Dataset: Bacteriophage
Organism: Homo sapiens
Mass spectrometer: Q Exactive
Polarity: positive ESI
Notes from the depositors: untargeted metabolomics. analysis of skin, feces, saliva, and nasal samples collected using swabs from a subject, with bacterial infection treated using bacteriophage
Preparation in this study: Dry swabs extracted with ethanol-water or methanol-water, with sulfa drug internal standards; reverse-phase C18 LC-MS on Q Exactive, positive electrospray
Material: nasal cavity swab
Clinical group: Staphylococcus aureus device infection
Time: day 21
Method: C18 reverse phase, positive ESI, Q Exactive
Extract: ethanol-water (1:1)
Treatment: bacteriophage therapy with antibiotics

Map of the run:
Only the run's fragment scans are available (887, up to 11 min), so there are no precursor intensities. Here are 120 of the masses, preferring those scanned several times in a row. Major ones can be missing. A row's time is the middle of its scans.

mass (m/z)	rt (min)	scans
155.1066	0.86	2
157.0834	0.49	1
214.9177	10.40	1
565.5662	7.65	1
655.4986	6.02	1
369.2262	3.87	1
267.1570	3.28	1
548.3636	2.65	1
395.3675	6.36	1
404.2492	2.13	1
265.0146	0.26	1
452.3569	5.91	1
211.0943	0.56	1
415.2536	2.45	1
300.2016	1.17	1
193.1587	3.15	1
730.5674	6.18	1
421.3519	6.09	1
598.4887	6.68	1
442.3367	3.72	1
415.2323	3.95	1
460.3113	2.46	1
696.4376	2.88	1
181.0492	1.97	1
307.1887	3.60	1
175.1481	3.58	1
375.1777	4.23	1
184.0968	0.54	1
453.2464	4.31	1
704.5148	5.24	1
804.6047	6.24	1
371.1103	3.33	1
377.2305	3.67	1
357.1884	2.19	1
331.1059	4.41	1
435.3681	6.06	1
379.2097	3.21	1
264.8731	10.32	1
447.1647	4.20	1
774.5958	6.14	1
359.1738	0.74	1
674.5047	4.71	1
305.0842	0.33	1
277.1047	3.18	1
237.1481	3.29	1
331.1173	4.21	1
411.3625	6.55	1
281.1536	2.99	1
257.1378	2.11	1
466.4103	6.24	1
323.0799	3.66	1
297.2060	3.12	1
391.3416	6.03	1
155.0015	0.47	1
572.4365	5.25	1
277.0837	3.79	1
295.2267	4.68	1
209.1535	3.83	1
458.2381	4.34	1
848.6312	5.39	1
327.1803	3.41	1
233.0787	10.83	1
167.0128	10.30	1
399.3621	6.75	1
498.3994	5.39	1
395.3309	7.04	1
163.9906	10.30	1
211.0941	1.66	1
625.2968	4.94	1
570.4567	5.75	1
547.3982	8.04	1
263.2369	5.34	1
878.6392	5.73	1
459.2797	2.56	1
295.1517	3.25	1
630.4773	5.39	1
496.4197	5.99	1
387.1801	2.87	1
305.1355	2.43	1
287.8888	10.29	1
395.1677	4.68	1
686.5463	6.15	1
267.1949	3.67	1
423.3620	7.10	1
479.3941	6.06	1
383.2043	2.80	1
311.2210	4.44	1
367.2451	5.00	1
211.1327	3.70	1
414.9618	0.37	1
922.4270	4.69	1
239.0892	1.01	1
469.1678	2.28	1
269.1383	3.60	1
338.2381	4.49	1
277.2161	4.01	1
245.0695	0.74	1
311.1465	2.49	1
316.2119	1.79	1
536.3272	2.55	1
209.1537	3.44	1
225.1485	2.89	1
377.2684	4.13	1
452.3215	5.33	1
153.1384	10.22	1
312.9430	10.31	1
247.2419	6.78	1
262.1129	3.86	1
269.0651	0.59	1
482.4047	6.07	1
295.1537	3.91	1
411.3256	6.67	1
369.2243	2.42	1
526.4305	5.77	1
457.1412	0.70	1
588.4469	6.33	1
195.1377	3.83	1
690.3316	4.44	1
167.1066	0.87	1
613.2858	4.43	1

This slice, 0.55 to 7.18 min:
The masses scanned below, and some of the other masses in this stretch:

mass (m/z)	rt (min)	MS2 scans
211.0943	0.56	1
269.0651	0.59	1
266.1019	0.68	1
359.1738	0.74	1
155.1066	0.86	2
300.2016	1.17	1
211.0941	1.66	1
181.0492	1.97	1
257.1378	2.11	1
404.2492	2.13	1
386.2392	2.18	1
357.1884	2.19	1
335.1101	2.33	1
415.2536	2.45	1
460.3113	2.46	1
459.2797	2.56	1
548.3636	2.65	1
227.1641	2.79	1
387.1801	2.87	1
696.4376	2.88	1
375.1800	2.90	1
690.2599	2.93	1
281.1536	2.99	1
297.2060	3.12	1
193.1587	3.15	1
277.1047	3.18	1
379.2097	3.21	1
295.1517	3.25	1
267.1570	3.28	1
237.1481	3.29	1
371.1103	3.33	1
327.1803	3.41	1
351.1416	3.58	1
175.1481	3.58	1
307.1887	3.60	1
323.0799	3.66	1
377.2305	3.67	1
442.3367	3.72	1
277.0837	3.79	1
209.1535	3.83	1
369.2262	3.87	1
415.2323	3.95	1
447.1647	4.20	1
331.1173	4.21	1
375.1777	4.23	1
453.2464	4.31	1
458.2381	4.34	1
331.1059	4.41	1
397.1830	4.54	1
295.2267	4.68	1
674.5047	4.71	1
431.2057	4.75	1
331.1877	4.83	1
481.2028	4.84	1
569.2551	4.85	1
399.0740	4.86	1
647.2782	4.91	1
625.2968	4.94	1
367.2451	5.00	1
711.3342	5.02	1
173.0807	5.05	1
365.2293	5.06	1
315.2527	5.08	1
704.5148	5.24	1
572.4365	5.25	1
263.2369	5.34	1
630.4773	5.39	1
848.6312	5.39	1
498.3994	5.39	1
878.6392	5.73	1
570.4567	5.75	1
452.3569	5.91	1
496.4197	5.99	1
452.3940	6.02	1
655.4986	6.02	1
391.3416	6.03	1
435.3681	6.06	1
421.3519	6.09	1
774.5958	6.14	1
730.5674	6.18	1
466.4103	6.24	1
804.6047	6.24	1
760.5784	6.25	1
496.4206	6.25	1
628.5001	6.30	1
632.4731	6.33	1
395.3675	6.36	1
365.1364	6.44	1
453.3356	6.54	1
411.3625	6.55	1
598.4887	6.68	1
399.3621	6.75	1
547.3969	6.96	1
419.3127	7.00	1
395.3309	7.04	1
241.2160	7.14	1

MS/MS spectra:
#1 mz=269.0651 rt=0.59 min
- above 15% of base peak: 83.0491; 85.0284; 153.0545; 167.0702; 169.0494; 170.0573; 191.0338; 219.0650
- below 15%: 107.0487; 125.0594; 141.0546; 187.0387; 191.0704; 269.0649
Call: Ion formula probably C12H13O7+. This ion alone may not settle the call.
Assigned peaks:
  269.0649 precursor
  191.0704 C11H11O3+ (loss of CH2O4)
  191.0338 C10H7O4+ (loss of C2H6O3)
  187.0387 C11H7O3+
  170.0573 C8H10O4+•
  169.0494 C8H9O4+
  167.0702 C9H11O3+
  153.0545 C8H9O3+
  141.0546 C7H9O3+
  125.0594 C7H9O2+
  107.0487 C7H7O+
  85.0284 C4H5O2+
  83.0491 C5H7O+

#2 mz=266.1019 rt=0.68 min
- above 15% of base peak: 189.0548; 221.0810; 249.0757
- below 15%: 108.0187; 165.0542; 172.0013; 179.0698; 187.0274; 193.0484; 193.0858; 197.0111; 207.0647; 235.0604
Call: Ion formula probably C13H16NO5+.
Assigned peaks:
  249.0757 C13H13O5+ (loss of NH3)
  235.0604 C12H11O5+ (loss of CH5N)
  221.0810 C12H13O4+ (loss of CH3NO)
  207.0647 C11H11O4+ (loss of C2H5NO)
  193.0858 C11H13O3+ (loss of C2H3NO2)
  189.0548 C11H9O3+ (loss of C2H7NO2)
  179.0698 C10H11O3+ (loss of C3H5NO2)
  165.0542 C9H9O3+

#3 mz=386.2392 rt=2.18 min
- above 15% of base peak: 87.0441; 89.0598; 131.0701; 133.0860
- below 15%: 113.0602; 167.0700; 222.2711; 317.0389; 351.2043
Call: Likely formula C16H32O9 ([M+NH4]+, ion C16H36NO9+).
Assigned peaks:
  167.0700 C9H11O3+
  133.0860 C6H13O3+
  131.0701 C6H11O3+
  113.0602 C6H9O2+
  89.0598 C4H9O2+
  87.0441 C4H7O2+
Possible structures for C16H32O9 [M+NH4]+ (probability):
  CC(=O)OCCOCCOCCOCCOCCOCCOCCO (in silico) 0.07
  COC(=O)CCOCCOCCOCCOCCOCCOCCO 0.03
  not listed 0.90

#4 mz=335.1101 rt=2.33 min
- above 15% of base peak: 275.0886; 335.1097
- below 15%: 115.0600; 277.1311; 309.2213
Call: The ion is C15H20NaO7+.
Assigned peaks:
  335.1097 precursor
  275.0886 C13H16NaO5+ (loss of C2H4O2)

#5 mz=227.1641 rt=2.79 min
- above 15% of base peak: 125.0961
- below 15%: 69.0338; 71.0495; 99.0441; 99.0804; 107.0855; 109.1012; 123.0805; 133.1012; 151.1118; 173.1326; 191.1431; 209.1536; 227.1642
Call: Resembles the [M+H-H2O]+ spectrum of 10-Hydroxydecanoic acid (O=C(O)CCCCCCCCCO, m/z 171.1380); the precursor differs by +C3H4O. Ion formula C13H23O3+. The link is tentative.
Assigned peaks:
  227.1642 precursor
  209.1536 C13H21O2+ (loss of H2O)
  191.1431 C13H19O+ (loss of 2 H2O)
  151.1118 C10H15O+ (loss of C3H8O2)
  125.0961 C8H13O+
  123.0805 C8H11O+
  109.1012 C8H13+
  107.0855 C8H11+
  99.0804 C6H11O+
  71.0495 C4H7O+
  69.0338 C4H5O+

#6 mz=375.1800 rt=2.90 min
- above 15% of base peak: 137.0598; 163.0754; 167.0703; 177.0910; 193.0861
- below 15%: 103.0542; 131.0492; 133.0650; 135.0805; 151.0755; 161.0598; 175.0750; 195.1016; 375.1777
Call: The ion is C21H27O6+.
Assigned peaks:
  375.1777 precursor
  195.1016 C11H15O3+
  193.0861 C11H13O3+
  177.0910 C11H13O2+
  175.0750 C11H11O2+
  167.0703 C9H11O3+
  163.0754 C10H11O2+
  161.0598 C10H9O2+
  151.0755 C9H11O2+
  137.0598 C8H9O2+
  135.0805 C9H11O+
  133.0650 C9H9O+
  131.0492 C9H7O+
  103.0542 C8H7+
Possible structures (probability):
  COc1cc(CC(CO)C(CO)Cc2cc(OC)c(O)c(OC)c2)ccc1O as [M+H-H2O]+ 0.18
  COc1cc(CC2COCC2Cc2cc(OC)c(O)c(OC)c2)ccc1O as [M+H]+ (in silico) 0.04
  not listed 0.78

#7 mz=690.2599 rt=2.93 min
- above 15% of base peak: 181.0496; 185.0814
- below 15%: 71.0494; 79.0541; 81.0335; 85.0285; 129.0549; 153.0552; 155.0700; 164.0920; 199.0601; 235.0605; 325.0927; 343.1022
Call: Likely formula C30H40O17 ([M+NH4]+, ion C30H44NO17+).
Assigned peaks:
  343.1022 C15H19O9+
  325.0927 C15H17O8+
  235.0605 C12H11O5+
  199.0601 C9H11O5+
  185.0814 C9H13O4+
  181.0496 C9H9O4+
  155.0700 C8H11O3+
  153.0552 C8H9O3+
  129.0549 C6H9O3+
  85.0285 C4H5O2+
  71.0494 C4H7O+
Possible structures for C30H40O17 [M+NH4]+ (probability):
  COc1cc(OC)c(OC2OC(COC(=O)c3cc(OC)c(OC4OC(C)C(O)C(O)C4O)c(OC)c3)C(O)C(O)C2O)c(OC)c1 (in silico) 0.07
  COc1cc(OC2OC(COC(=O)c3cc(OC)c(OC4OC(C)C(O)C(O)C4O)c(OC)c3)C(O)C(O)C2O)cc(OC)c1OC (in silico) 0.06
  not listed 0.87

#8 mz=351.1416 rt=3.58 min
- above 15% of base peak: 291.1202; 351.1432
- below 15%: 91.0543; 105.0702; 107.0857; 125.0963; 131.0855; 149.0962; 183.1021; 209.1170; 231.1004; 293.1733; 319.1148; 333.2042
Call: Likely formula C16H24O7 ([M+Na]+, ion C16H24NaO7+).
Assigned peaks:
  351.1432 precursor
  319.1148 C15H20NaO6+ (loss of CH4O)
  291.1202 C14H20NaO5+ (loss of C2H4O2)
  209.1170 C12H17O3+
  183.1021 C10H15O3+
  149.0962 C10H13O+
  131.0855 C10H11+
  125.0963 C8H13O+
  107.0857 C8H11+
  105.0702 C8H9+
  91.0543 C7H7+

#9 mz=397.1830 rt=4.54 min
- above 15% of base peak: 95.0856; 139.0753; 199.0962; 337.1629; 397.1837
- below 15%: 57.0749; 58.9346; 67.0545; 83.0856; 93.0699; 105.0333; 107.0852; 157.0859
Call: Likely formula C18H30O8 ([M+Na]+, ion C18H30NaO8+).
Assigned peaks:
  397.1837 precursor
  337.1629 C16H26NaO6+ (loss of C2H4O2)
  199.0962 C10H15O4+
  157.0859 C8H13O3+
  139.0753 C8H11O2+
  107.0852 C8H11+
  105.0333 C7H5O+
  95.0856 C7H11+
  93.0699 C7H9+
  83.0856 C6H11+
  67.0545 C5H7+

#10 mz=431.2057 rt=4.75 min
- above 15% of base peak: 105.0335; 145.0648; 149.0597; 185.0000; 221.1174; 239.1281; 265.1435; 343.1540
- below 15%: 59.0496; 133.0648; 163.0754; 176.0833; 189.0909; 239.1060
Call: The ion is C24H31O7+. This ion alone may not settle the call.
Assigned peaks:
  343.1540 C20H23O5+ (loss of C4H8O2)
  265.1435 C15H21O4+
  239.1281 C13H19O4+
  239.1060 C16H15O2+
  221.1174 C13H17O3+
  189.0909 C12H13O2+
  163.0754 C10H11O2+
  149.0597 C9H9O2+
  145.0648 C10H9O+
  133.0648 C9H9O+
  105.0335 C7H5O+
  59.0496 C3H7O+

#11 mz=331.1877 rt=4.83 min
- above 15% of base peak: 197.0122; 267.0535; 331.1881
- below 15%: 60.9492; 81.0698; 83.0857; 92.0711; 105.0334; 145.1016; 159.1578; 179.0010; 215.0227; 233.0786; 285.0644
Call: The ion is C18H28NaO4+. This ion alone may not settle the call.

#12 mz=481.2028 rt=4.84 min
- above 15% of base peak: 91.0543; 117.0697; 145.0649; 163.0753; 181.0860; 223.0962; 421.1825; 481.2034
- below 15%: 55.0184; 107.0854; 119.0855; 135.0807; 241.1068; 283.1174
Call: Formula candidates: C19H33N2O12+, score 0.71. If right, neutral C19H32N2O12, [M+H]+. Under C19H33N2O12+: peaks explained: 421.1825 C17H29N2O10+, 283.1174 C14H19O6+, 241.1068 C12H17O5+, 223.0962 C12H15O4+, 181.0860 C10H13O3+, 163.0753 C10H11O2+, 145.0649 C10H9O+, 135.0807 C9H11O+, 119.0855 C9H11+, 117.0697 C9H9+, 107.0854 C8H11+, 91.0543 C7H7+, 55.0184 C3H3O+. Mass differences fit C2H4O2 to 421.1825.

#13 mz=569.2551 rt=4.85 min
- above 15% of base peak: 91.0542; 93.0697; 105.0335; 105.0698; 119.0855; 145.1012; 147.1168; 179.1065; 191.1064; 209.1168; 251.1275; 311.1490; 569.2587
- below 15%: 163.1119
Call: Fragments with one fitting formula: 163.1119 C11H15O+, 147.1168 C11H15+, 145.1012 C11H13+, 119.0855 C9H11+, 105.0698 C8H9+, 93.0697 C7H9+, 91.0542 C7H7+.

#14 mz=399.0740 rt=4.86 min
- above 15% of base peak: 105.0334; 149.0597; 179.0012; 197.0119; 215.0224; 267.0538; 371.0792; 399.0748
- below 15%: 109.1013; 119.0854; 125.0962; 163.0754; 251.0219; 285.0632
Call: Level 4: C17H19O9S+.
Assigned peaks:
  399.0748 precursor
  371.0792 C16H19O8S+ (loss of CO)
  267.0538 C9H15O7S+
  251.0219 C8H11O7S+
  215.0224 C5H11O7S+
  197.0119 C5H9O6S+
  179.0012 C5H7O5S+
  163.0754 C10H11O2+
  149.0597 C9H9O2+
  125.0962 C8H13O+
  119.0854 C9H11+
  109.1013 C8H13+
  105.0334 C7H5O+

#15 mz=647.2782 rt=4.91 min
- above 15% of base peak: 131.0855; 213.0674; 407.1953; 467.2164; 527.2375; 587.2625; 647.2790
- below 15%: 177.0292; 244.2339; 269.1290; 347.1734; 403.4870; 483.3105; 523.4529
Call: Mass differences fit C6H12O6 to 467.2164. Fragments with one fitting formula: 131.0855 C10H11+.

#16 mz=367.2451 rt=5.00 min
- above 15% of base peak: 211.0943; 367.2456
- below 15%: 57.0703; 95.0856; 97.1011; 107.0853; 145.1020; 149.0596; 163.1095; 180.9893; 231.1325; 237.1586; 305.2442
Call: Likely formula C19H36O5 ([M+Na]+, ion C19H36NaO5+).
Assigned peaks:
  367.2456 precursor
  305.2442 C18H34NaO2+ (loss of CH2O3)
  211.0943 C9H16NaO4+
  163.1095 C9H16NaO+
  149.0596 C9H9O2+
  145.1020 C11H13+
  107.0853 C8H11+
  97.1011 C7H13+
  95.0856 C7H11+
  57.0703 C4H9+

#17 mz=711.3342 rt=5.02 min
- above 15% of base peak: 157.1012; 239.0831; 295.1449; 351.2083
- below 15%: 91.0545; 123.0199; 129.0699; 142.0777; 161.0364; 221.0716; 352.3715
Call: Fragments with one fitting formula: 157.1012 C12H13+, 129.0699 C10H9+.

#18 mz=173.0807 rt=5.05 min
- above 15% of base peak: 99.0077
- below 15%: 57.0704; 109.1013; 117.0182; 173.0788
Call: The ion is C8H13O4+.
Assigned peaks:
  173.0788 precursor
  117.0182 C4H5O4+ (loss of C4H8)
  99.0077 C4H3O3+ (loss of C4H10O)
  57.0704 C4H9+

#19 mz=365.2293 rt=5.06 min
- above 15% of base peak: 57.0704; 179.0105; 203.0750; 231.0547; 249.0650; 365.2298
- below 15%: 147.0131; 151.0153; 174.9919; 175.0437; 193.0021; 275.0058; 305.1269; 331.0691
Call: Ion formula probably C19H34NaO5+. This scan alone may not settle the call.

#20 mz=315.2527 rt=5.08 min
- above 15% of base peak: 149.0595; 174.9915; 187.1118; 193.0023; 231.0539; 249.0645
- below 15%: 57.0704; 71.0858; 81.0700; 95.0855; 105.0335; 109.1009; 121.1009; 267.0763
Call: Ion formula probably C18H35O4+. This scan alone may not settle the call. Much of the strong signal is not assigned to this ion.

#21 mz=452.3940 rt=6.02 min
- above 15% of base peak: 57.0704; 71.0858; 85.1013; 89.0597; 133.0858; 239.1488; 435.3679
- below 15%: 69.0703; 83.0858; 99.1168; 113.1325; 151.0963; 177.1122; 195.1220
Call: Tentatively CCCCCCCCCCCCCCOCCOCCOCCOCCOCCO or a related isomer (C24H50O6, [M+NH4]+). Class: Organooxygen compounds.
Assigned peaks:
  435.3679 C24H51O6+ (loss of NH3)
  239.1488 C10H23O6+
  195.1220 C8H19O5+
  151.0963 C6H15O4+
  113.1325 C8H17+
  99.1168 C7H15+
  85.1013 C6H13+
  83.0858 C6H11+
  71.0858 C5H11+
  69.0703 C5H9+
  57.0704 C4H9+

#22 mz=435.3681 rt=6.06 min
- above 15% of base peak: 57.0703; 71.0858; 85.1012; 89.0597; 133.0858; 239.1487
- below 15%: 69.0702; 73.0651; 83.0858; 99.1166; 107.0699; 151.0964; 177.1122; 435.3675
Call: Appears at about the same time as scan 21, and together they fit one molecule, C24H50O6, as [M+NH4]+ there and [M+H]+ here. That would make the ion C24H51O6+.
Assigned peaks:
  435.3675 precursor
  239.1487 C10H23O6+
  99.1166 C7H15+
  85.1012 C6H13+
  71.0858 C5H11+
  69.0702 C5H9+
  57.0703 C4H9+

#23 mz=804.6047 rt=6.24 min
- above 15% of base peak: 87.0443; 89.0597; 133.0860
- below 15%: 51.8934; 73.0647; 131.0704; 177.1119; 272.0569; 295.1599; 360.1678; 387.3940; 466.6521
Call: Tentatively CCCCCCCCCCCCCCOCCOCCOCCOCCOCCOCCOCCOCCOCCOCCOCCOCCOCCO or a related isomer (C40H82O14, [M+NH4]+). This scan alone may not settle the call.
Assigned peaks:
  177.1119 C8H17O4+
  133.0860 C6H13O3+
  131.0704 C6H11O3+
  89.0597 C4H9O2+
  87.0443 C4H7O2+
  73.0647 C4H9O+
Possible structures for C40H82O14 [M+NH4]+ (probability):
  CCCCCCCCCCCCCCOCCOCCOCCOCCOCCOCCOCCOCCOCCOCCOCCOCCOCCO 0.26
  not listed 0.74

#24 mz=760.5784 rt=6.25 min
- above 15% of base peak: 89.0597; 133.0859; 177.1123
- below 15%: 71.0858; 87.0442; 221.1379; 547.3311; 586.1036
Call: Tentatively CCCCCCCCCCCCCCOCCOCCOCCOCCOCCOCCOCCOCCOCCOCCOCCOCCO or a related isomer (C38H78O13, [M+NH4]+).
Assigned peaks:
  547.3311 C24H51O13+
  221.1379 C10H21O5+
  177.1123 C8H17O4+
  133.0859 C6H13O3+
  89.0597 C4H9O2+
  87.0442 C4H7O2+
  71.0858 C5H11+

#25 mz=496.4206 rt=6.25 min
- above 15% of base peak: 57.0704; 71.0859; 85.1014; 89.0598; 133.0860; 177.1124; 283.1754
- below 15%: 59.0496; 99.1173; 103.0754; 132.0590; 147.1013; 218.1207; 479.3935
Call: Tentatively 3,6,9,12,15,18-Hexaoxadotriacontan-1-ol, CCCCCCCCCCCCCCOCCOCCOCCOCCOCCOCCO or a related isomer (C26H54O7, [M+NH4]+).
Assigned peaks:
  479.3935 C26H55O7+ (loss of NH3)
  283.1754 C12H27O7+
  147.1013 C7H15O3+
  103.0754 C5H11O2+
  99.1173 C7H15+
  85.1014 C6H13+
  71.0859 C5H11+
  59.0496 C3H7O+
  57.0704 C4H9+

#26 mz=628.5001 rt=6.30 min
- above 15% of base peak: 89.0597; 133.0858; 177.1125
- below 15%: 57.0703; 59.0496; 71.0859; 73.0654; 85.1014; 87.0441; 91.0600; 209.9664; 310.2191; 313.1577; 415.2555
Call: Tentatively CCCCCCCCCCCCCCOCCOCCOCCOCCOCCOCCOCCOCCOCCO or a related isomer (C32H66O10, [M+NH4]+).
Assigned peaks:
  177.1125 C8H17O4+
  133.0858 C6H13O3+
  89.0597 C4H9O2+
  87.0441 C4H7O2+
  85.1014 C6H13+
  73.0654 C4H9O+
  71.0859 C5H11+
  57.0703 C4H9+

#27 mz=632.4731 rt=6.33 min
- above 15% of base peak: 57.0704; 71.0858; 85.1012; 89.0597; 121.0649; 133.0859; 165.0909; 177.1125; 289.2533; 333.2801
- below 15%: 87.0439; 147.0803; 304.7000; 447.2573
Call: Likely formula C34H62O9 ([M+NH4]+, ion C34H66NO9+).
Assigned peaks:
  289.2533 C20H33O+
  165.0909 C10H13O2+
  147.0803 C10H11O+
  121.0649 C8H9O+
  87.0439 C4H7O2+
  85.1012 C6H13+
  71.0858 C5H11+
  57.0704 C4H9+

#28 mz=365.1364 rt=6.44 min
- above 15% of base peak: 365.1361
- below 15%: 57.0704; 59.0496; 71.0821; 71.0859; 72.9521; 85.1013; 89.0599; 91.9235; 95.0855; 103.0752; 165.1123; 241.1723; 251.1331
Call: Likely formula C20H22O5 ([M+Na]+, ion C20H22NaO5+). This scan alone may not settle the call.
Assigned peaks:
  365.1361 precursor
  103.0752 C5H11O2+
  95.0855 C7H11+
  85.1013 C6H13+
  71.0859 C5H11+
  59.0496 C3H7O+
  57.0704 C4H9+

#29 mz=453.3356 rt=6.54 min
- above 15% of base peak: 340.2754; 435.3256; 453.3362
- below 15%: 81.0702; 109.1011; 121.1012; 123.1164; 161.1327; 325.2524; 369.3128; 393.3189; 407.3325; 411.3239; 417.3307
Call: Ion formula probably C30H45O3+.
Assigned peaks:
  453.3362 precursor
  435.3256 C30H43O2+ (loss of H2O)
  340.2754 C24H36O+•
  325.2524 C23H33O+
  161.1327 C12H17+
  123.1164 C9H15+
  121.1012 C9H13+
  109.1011 C8H13+
  81.0702 C6H9+

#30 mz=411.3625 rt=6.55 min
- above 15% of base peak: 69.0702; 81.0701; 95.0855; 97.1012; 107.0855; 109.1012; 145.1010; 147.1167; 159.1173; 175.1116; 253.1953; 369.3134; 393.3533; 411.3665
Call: Mass differences fit H2O to 393.3533. Fragments with one fitting formula: 147.1167 C11H15+, 145.1010 C11H13+, 109.1012 C8H13+, 107.0855 C8H11+, 97.1012 C7H13+, 95.0855 C7H11+, 81.0701 C6H9+, 69.0702 C5H9+.

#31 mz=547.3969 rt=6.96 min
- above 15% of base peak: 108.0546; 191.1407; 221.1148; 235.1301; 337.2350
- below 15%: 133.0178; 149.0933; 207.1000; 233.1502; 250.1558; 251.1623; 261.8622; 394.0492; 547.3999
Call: Ion formula probably C31H56NaO6+. This ion alone may not settle the call.
Assigned peaks:
  547.3999 precursor
  337.2350 C18H34NaO4+
  251.1623 C13H24NaO3+
  235.1301 C12H20NaO3+
  233.1502 C13H22NaO2+
  221.1148 C11H18NaO3+
  207.1000 C10H16NaO3+
  191.1407 C11H20NaO+
  149.0933 C8H14NaO+

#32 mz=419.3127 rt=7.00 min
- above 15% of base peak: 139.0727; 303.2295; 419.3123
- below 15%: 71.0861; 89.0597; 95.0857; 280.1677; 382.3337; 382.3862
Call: Likely formula C24H44O4 ([M+Na]+, ion C24H44NaO4+).
Assigned peaks:
  419.3123 precursor
  303.2295 C18H32NaO2+
  139.0727 C6H12NaO2+
  95.0857 C7H11+
  71.0861 C5H11+
Possible structures for C24H44O4 [M+Na]+ (probability):
  8-hexanoyloxyoctadec-9-enoic acid, CCCCCCCCC=CC(CCCCCCC(=O)O)OC(=O)CCCCC 0.48
  12-hexanoyloxyoctadec-9-enoic acid, CCCCCCC(CC=CCCCCCCCC(=O)O)OC(=O)CCCCC 0.05
  CCCCCCCC(CC1OC(=O)C1CCCCCC)OC(=O)CCC(C)C 0.05
  not listed 0.42

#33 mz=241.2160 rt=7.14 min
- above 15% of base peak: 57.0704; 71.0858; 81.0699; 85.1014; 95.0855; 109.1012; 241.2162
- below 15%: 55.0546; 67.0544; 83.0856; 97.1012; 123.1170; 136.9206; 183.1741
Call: The ion is C15H29O2+. Class: Fatty Acyls.
Assigned peaks:
  241.2162 precursor
  183.1741 C12H23O+ (loss of C3H6O)
  123.1170 C9H15+
  109.1012 C8H13+
  97.1012 C7H13+
  95.0855 C7H11+
  85.1014 C6H13+
  83.0856 C6H11+
  81.0699 C6H9+
  71.0858 C5H11+
  67.0544 C5H7+
  57.0704 C4H9+
  55.0546 C4H7+

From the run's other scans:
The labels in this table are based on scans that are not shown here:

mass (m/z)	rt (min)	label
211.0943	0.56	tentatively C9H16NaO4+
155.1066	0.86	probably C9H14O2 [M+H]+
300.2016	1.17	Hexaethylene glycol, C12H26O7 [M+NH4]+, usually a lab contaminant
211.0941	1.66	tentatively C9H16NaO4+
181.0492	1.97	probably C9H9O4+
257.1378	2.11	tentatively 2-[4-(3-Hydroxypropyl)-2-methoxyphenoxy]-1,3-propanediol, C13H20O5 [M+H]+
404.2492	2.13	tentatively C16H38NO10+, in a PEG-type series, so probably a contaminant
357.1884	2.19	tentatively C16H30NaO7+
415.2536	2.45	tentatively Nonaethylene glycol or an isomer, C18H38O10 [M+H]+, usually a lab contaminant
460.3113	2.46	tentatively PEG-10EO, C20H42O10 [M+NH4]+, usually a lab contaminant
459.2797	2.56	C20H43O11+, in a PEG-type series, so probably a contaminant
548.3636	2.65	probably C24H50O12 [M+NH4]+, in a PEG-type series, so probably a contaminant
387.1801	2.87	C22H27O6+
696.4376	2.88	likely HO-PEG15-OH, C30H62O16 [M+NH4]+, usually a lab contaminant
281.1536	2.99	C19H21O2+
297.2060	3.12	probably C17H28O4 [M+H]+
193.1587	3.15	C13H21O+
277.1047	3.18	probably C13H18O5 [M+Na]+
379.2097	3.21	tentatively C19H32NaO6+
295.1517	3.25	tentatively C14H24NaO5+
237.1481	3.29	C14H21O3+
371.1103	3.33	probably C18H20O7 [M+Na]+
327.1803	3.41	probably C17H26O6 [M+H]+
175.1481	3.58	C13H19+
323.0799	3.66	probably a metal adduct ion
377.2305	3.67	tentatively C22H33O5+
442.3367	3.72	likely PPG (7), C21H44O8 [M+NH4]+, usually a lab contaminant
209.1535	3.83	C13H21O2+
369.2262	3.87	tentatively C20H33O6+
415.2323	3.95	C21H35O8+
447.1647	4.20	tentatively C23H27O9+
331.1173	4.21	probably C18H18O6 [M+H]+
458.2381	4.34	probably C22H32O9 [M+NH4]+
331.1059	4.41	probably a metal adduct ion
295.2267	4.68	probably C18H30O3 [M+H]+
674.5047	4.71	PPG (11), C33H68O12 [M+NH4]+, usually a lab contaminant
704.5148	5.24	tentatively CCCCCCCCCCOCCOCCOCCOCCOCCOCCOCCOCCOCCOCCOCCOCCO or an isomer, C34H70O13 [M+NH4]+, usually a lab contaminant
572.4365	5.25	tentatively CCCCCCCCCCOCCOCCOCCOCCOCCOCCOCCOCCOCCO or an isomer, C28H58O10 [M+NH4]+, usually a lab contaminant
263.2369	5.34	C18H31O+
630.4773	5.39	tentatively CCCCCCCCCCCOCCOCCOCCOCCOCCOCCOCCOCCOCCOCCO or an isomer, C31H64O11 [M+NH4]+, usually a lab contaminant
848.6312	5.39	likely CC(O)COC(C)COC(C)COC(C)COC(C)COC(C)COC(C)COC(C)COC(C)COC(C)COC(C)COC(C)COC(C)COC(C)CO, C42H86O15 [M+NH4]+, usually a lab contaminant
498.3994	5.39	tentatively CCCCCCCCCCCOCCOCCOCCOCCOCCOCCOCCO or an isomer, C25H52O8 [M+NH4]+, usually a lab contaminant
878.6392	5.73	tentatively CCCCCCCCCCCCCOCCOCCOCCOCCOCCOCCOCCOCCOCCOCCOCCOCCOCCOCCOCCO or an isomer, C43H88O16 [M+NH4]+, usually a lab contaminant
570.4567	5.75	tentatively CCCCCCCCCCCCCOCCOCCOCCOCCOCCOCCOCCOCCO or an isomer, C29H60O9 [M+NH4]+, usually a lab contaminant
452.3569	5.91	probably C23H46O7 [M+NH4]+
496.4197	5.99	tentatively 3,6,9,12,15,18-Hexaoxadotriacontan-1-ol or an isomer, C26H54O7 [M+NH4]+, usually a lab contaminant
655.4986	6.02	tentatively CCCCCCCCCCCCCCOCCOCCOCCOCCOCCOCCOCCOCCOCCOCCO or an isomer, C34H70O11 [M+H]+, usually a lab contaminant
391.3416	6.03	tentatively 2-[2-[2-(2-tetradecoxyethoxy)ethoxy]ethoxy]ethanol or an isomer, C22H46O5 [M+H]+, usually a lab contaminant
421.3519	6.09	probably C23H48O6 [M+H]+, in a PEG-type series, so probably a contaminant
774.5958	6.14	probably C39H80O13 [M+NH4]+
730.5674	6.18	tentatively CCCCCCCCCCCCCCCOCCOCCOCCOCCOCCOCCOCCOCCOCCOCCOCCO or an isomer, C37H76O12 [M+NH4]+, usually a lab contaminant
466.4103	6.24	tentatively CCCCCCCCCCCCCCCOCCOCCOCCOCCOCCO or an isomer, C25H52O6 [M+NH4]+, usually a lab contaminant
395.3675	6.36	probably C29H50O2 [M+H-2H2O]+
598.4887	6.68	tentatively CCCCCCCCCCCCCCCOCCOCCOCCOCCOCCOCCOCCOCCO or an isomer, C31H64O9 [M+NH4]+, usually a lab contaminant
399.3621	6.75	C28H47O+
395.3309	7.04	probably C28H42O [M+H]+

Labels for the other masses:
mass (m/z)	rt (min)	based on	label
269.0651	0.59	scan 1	tentatively C12H13O7+
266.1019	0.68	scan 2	tentatively C13H16NO5+
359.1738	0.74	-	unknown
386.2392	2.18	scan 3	probably C16H32O9 [M+NH4]+
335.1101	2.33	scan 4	C15H20NaO7+
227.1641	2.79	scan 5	C13H23O3+
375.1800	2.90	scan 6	C21H27O6+
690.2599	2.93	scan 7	probably C30H40O17 [M+NH4]+
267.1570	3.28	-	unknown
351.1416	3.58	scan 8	probably C16H24O7 [M+Na]+
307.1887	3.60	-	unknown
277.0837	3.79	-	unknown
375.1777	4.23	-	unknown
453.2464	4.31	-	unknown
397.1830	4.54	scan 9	probably C18H30O8 [M+Na]+
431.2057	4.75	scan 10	probably C24H31O7+
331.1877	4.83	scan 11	probably C18H28NaO4+
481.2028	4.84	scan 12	unknown
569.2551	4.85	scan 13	unknown
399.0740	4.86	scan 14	C17H19O9S+
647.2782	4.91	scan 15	unknown
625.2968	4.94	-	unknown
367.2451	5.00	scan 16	probably C19H36O5 [M+Na]+
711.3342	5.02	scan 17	unknown
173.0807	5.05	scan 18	C8H13O4+
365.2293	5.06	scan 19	tentatively C19H34NaO5+
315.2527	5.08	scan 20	tentatively C18H35O4+ (the spectrum may be mixed)
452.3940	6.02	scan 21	tentatively CCCCCCCCCCCCCCOCCOCCOCCOCCOCCO or an isomer, C24H50O6 [M+NH4]+, usually a lab contaminant
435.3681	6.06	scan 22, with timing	probably [M+H]+ of the molecule that gives 452.3940 (tentatively CCCCCCCCCCCCCCOCCOCCOCCOCCOCCO or an isomer), usually a lab contaminant
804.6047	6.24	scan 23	tentatively CCCCCCCCCCCCCCOCCOCCOCCOCCOCCOCCOCCOCCOCCOCCOCCOCCOCCO or an isomer, C40H82O14 [M+NH4]+, usually a lab contaminant
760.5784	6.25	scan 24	tentatively CCCCCCCCCCCCCCOCCOCCOCCOCCOCCOCCOCCOCCOCCOCCOCCOCCO or an isomer, C38H78O13 [M+NH4]+, usually a lab contaminant
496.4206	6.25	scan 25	tentatively 3,6,9,12,15,18-Hexaoxadotriacontan-1-ol or an isomer, C26H54O7 [M+NH4]+, usually a lab contaminant
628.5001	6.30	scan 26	tentatively CCCCCCCCCCCCCCOCCOCCOCCOCCOCCOCCOCCOCCOCCO or an isomer, C32H66O10 [M+NH4]+, usually a lab contaminant
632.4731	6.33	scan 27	probably C34H62O9 [M+NH4]+
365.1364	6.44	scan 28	probably C20H22O5 [M+Na]+
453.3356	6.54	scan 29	tentatively C30H45O3+
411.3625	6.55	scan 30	unknown
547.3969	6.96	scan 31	tentatively C31H56NaO6+
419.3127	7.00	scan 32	probably C24H44O4 [M+Na]+
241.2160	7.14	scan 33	C15H29O2+

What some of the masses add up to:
- At 6.02 min, 2 masses probably come from one molecule, tentatively CCCCCCCCCCCCCCOCCOCCOCCOCCOCCO or an isomer (C24H50O6), usually a lab contaminant: 452.3940 [M+NH4]+ and 435.3681 [M+H]+.